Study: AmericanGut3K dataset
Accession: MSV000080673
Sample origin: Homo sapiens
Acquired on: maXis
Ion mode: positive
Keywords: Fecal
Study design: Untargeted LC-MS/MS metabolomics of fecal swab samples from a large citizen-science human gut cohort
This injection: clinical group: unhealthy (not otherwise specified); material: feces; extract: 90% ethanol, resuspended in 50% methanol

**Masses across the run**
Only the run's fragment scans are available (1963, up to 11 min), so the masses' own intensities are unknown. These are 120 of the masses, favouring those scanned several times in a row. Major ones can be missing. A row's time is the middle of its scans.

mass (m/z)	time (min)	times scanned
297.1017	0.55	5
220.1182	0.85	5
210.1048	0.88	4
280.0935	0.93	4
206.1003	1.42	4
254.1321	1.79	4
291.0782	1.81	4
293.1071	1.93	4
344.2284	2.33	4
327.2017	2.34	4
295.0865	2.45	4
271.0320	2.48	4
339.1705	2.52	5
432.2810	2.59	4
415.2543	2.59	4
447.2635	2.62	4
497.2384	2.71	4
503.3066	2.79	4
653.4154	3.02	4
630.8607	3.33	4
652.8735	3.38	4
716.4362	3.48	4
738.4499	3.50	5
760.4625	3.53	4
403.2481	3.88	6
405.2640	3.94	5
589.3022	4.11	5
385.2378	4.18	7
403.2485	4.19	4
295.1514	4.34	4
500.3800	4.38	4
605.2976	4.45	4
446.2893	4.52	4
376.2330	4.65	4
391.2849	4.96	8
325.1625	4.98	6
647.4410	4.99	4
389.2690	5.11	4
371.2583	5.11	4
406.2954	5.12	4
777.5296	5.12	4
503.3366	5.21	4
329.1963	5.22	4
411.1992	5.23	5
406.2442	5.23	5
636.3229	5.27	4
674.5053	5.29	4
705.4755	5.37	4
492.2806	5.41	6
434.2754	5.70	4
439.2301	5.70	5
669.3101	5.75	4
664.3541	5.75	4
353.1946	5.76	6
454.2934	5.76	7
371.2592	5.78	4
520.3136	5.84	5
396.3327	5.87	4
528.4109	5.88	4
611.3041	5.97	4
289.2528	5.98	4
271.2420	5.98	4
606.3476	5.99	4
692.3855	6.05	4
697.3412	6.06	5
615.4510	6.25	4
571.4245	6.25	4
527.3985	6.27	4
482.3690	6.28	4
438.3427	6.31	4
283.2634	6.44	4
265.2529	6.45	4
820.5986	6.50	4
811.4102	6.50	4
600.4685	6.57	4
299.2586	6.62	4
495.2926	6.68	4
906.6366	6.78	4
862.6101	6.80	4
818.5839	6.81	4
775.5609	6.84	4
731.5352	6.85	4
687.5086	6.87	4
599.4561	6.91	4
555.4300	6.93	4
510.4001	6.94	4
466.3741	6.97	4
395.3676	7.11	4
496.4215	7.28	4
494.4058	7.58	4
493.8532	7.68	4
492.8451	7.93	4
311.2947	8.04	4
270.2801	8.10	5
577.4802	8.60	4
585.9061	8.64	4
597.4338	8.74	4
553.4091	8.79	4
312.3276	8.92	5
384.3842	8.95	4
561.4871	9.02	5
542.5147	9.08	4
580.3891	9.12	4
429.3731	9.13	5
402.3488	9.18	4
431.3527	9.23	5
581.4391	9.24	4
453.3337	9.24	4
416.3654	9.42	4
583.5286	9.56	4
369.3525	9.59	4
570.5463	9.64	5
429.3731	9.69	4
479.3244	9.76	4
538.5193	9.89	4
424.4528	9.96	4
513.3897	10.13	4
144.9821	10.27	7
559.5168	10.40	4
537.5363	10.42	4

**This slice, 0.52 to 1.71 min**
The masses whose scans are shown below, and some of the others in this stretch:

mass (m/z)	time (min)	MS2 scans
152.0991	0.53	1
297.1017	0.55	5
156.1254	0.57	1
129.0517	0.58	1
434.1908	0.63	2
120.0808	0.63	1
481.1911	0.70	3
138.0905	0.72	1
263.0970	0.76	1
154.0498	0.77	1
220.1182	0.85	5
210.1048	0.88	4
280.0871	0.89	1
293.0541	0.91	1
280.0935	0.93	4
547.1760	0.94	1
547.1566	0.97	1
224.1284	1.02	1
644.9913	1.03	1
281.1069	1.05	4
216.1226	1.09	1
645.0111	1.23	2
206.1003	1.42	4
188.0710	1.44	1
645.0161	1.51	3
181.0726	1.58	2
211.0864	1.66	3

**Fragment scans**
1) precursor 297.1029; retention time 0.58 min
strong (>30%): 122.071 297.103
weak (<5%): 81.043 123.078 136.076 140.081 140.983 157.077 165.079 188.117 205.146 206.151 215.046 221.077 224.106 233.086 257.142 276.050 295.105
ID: Tentative composition C12H17N4O3S+. A better scan would help confirm this.
Annotated peaks:
- 297.103 precursor
- 233.086 C11H13N4S+ loss of CH2O2 + H2O
- 205.146 C11H17N4+ loss of CO3S
- 122.071 C6H8N3+ loss of C6H9NO3S

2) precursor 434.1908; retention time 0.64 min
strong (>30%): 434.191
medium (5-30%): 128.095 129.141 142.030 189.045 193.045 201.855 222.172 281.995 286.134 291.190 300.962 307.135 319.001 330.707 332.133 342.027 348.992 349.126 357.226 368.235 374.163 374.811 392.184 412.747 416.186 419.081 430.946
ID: Tentative composition C25H28N3O2S+. A better scan would help confirm this.

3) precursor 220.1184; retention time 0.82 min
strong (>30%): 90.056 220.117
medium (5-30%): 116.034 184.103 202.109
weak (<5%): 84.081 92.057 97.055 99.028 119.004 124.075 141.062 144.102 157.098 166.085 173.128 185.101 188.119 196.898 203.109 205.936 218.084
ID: Ion formula C9H18NO5+; adduct and structure open. A better scan would help confirm this.

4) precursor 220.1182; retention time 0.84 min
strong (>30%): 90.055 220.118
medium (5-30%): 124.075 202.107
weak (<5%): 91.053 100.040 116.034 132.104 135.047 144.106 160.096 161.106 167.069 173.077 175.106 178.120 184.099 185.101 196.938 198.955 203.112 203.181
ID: [M+H]+ of C9H17NO5, probably pantothenic acid, CC(C)(CO)C(O)C(=O)NCCC(=O)O. Class: Organooxygen compounds. A better scan would help confirm this.
Chance of each structure for C9H17NO5 [M+H]+:
- pantothenic acid, CC(C)(CO)C(O)C(=O)NCCC(=O)O, p=0.87
- not listed, p=0.13
Annotated peaks:
- 220.118 precursor
- 202.107 C9H16NO4+ loss of H2O
- 124.075 C7H10NO+
- 116.034 C4H6NO3+ from *C(=O)NCCC(=O)O
- 100.040 C4H6NO2+ loss of C5H12O3
- 90.055 C3H8NO2+ loss of C6H10O3

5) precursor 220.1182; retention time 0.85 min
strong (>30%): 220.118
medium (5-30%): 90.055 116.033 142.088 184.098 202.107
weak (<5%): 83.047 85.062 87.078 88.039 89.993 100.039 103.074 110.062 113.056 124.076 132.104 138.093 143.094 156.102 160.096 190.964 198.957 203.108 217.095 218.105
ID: [M+H]+ of C9H17NO5, probably pantothenic acid, CC(C)(CO)C(O)C(=O)NCCC(=O)O. A better scan would help confirm this.
Chance of each structure for C9H17NO5 [M+H]+:
- pantothenic acid, CC(C)(CO)C(O)C(=O)NCCC(=O)O, p=0.87
- not listed, p=0.13
Annotated peaks:
- 220.118 precursor
- 202.107 C9H16NO4+ loss of H2O
- 184.098 C9H14NO3+ loss of 2 H2O
- 124.076 C7H10NO+
- 100.039 C4H6NO2+ loss of C5H12O3
- 90.055 C3H8NO2+ loss of C6H10O3
- 88.039 C3H6NO2+ loss of C6H12O3

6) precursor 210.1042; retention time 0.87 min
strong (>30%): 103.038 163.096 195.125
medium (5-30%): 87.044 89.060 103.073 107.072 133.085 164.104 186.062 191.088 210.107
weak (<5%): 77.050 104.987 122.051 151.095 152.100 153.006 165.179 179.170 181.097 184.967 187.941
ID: No formula scored well. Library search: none.

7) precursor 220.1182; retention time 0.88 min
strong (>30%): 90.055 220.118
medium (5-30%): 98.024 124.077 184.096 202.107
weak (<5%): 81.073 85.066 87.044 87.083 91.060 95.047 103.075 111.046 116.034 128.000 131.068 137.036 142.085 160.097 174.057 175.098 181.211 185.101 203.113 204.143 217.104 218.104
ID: [M+H]+ of C9H17NO5, probably pantothenic acid, CC(C)(CO)C(O)C(=O)NCCC(=O)O. A better scan would help confirm this.
Chance of each structure for C9H17NO5 [M+H]+:
- pantothenic acid, CC(C)(CO)C(O)C(=O)NCCC(=O)O, p=0.86
- not listed, p=0.14
Annotated peaks:
- 220.118 precursor
- 202.107 C9H16NO4+ loss of H2O
- 184.096 C9H14NO3+ loss of 2 H2O
- 116.034 C4H6NO3+ from *C(=O)NCCC(=O)O
- 103.075 C5H11O2+ from *C(O)C(C)(C)CO
- 98.024 C4H4NO2+
- 90.055 C3H8NO2+ loss of C6H10O3
- 87.044 C4H7O2+ loss of C5H11NO3
- 85.066 C5H9O+ loss of C4H9NO4

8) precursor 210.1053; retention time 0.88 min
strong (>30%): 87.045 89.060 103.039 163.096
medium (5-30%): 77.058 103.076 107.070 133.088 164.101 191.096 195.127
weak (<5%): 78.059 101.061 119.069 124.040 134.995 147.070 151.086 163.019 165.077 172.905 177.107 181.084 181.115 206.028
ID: No formula scored well. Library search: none.

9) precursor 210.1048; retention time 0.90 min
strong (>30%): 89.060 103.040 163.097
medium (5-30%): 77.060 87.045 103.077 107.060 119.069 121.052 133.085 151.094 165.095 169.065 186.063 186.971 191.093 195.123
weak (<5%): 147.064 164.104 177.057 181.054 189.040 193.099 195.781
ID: No formula scored well. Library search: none.

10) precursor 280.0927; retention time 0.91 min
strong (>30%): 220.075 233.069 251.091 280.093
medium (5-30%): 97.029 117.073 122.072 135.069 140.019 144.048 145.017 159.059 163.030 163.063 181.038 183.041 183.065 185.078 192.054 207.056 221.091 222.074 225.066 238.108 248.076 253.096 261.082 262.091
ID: Small ions: 122.072 C6H8N3+, 97.029 C5H5O2+. No formula scored well. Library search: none.

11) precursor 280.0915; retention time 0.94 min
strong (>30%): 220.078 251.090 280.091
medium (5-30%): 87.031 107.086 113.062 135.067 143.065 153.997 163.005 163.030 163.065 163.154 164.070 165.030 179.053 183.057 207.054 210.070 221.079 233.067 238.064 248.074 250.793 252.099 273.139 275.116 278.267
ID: Small ions: 135.067 C6H7N4+. No formula scored well. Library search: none.

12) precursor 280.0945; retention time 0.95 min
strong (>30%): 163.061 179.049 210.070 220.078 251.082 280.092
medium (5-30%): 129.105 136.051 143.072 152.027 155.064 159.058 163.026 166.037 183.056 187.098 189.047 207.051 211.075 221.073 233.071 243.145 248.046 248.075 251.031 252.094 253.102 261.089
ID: No formula scored well. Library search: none.

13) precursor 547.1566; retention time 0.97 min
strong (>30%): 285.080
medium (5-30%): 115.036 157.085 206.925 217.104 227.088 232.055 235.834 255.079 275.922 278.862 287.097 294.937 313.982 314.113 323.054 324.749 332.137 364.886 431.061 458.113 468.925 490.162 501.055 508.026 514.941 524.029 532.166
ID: Ranked ion formulas (unconfirmed): C17H33N4O12P2+, score 0.26. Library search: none.

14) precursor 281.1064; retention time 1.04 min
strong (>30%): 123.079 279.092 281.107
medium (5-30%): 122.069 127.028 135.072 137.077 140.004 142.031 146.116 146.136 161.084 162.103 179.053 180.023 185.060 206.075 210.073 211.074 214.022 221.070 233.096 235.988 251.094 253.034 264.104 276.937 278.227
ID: Tentative composition C12H17N4O2S+. A better scan would help confirm this.

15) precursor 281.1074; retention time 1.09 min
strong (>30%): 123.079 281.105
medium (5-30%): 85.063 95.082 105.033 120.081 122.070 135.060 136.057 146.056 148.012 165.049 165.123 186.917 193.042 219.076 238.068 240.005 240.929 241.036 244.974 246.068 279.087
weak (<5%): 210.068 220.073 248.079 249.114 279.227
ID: Small ions: 120.081 C8H10N+. Often a marker: 120.081 (phenylalanine immonium); isomers are possible. No formula scored well. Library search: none.

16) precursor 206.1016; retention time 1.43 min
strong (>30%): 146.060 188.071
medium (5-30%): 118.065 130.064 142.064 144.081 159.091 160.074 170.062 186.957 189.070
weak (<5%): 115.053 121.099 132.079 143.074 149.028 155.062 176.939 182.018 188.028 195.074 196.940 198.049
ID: Small ions: 144.081 C10H10N+, 118.065 C8H8N+. No formula scored well. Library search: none.

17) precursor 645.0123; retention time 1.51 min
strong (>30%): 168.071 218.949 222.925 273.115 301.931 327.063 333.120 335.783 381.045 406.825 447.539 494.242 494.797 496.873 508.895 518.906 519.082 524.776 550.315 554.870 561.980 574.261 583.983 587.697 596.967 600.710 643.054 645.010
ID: Reads as inorganic or metal-containing ion.

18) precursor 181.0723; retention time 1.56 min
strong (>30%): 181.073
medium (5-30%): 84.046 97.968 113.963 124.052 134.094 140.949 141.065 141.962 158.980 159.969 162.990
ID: Ion formula C7H9N4O2+; adduct and structure open. A better scan would help confirm this.

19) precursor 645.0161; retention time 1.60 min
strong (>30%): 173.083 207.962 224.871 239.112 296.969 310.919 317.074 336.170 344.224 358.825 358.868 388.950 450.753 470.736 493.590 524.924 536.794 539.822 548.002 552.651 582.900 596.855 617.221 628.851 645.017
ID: Reads as inorganic or metal-containing ion.

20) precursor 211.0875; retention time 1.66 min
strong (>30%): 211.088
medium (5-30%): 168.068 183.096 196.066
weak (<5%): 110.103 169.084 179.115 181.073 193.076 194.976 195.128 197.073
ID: Ion formula C13H11N2O+; adduct and structure open. A better scan would help confirm this.

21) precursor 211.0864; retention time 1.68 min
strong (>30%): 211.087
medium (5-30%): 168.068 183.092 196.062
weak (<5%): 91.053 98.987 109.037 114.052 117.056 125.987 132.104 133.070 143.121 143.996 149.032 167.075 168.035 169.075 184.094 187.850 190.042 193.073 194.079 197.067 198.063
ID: [M+H]+ of C13H10N2O, probably Pyocyanin, C[n+]1c2ccccc2nc2c([O-])cccc21. A better scan would help confirm this.
Chance of each structure:
- Pyocyanin, C[n+]1c2ccccc2nc2c([O-])cccc21 as [M+H]+, p=0.70
- C[n+]1c2ccccc2nc2cc(O)ccc21 as [M]+, p=0.08
- not listed, p=0.22
Annotated peaks:
- 211.087 precursor
- 183.092 C12H11N2+ loss of CO
- 168.068 C11H8N2+•

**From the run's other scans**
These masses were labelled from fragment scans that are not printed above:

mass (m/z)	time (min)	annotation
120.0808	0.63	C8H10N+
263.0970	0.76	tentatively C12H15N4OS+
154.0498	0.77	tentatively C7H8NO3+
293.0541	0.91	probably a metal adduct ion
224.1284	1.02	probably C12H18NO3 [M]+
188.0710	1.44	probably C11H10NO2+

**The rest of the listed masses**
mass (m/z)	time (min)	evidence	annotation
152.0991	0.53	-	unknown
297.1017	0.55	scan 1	tentatively C12H17N4O3S+
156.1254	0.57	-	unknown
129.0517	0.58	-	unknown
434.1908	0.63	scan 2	tentatively C25H28N3O2S+
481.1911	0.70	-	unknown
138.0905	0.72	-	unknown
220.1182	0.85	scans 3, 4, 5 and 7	likely pantothenic acid, C9H17NO5 [M+H]+
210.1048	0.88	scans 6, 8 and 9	unknown
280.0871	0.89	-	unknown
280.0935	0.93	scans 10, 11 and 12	unknown
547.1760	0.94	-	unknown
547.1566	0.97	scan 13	unknown
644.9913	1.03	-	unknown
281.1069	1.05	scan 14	tentatively C12H17N4O2S+
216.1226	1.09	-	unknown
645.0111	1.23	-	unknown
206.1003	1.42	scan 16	unknown
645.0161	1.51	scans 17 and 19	probably an inorganic or metal-containing ion
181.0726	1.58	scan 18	probably C7H9N4O2+
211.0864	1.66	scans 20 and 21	likely Pyocyanin, C13H10N2O [M+H]+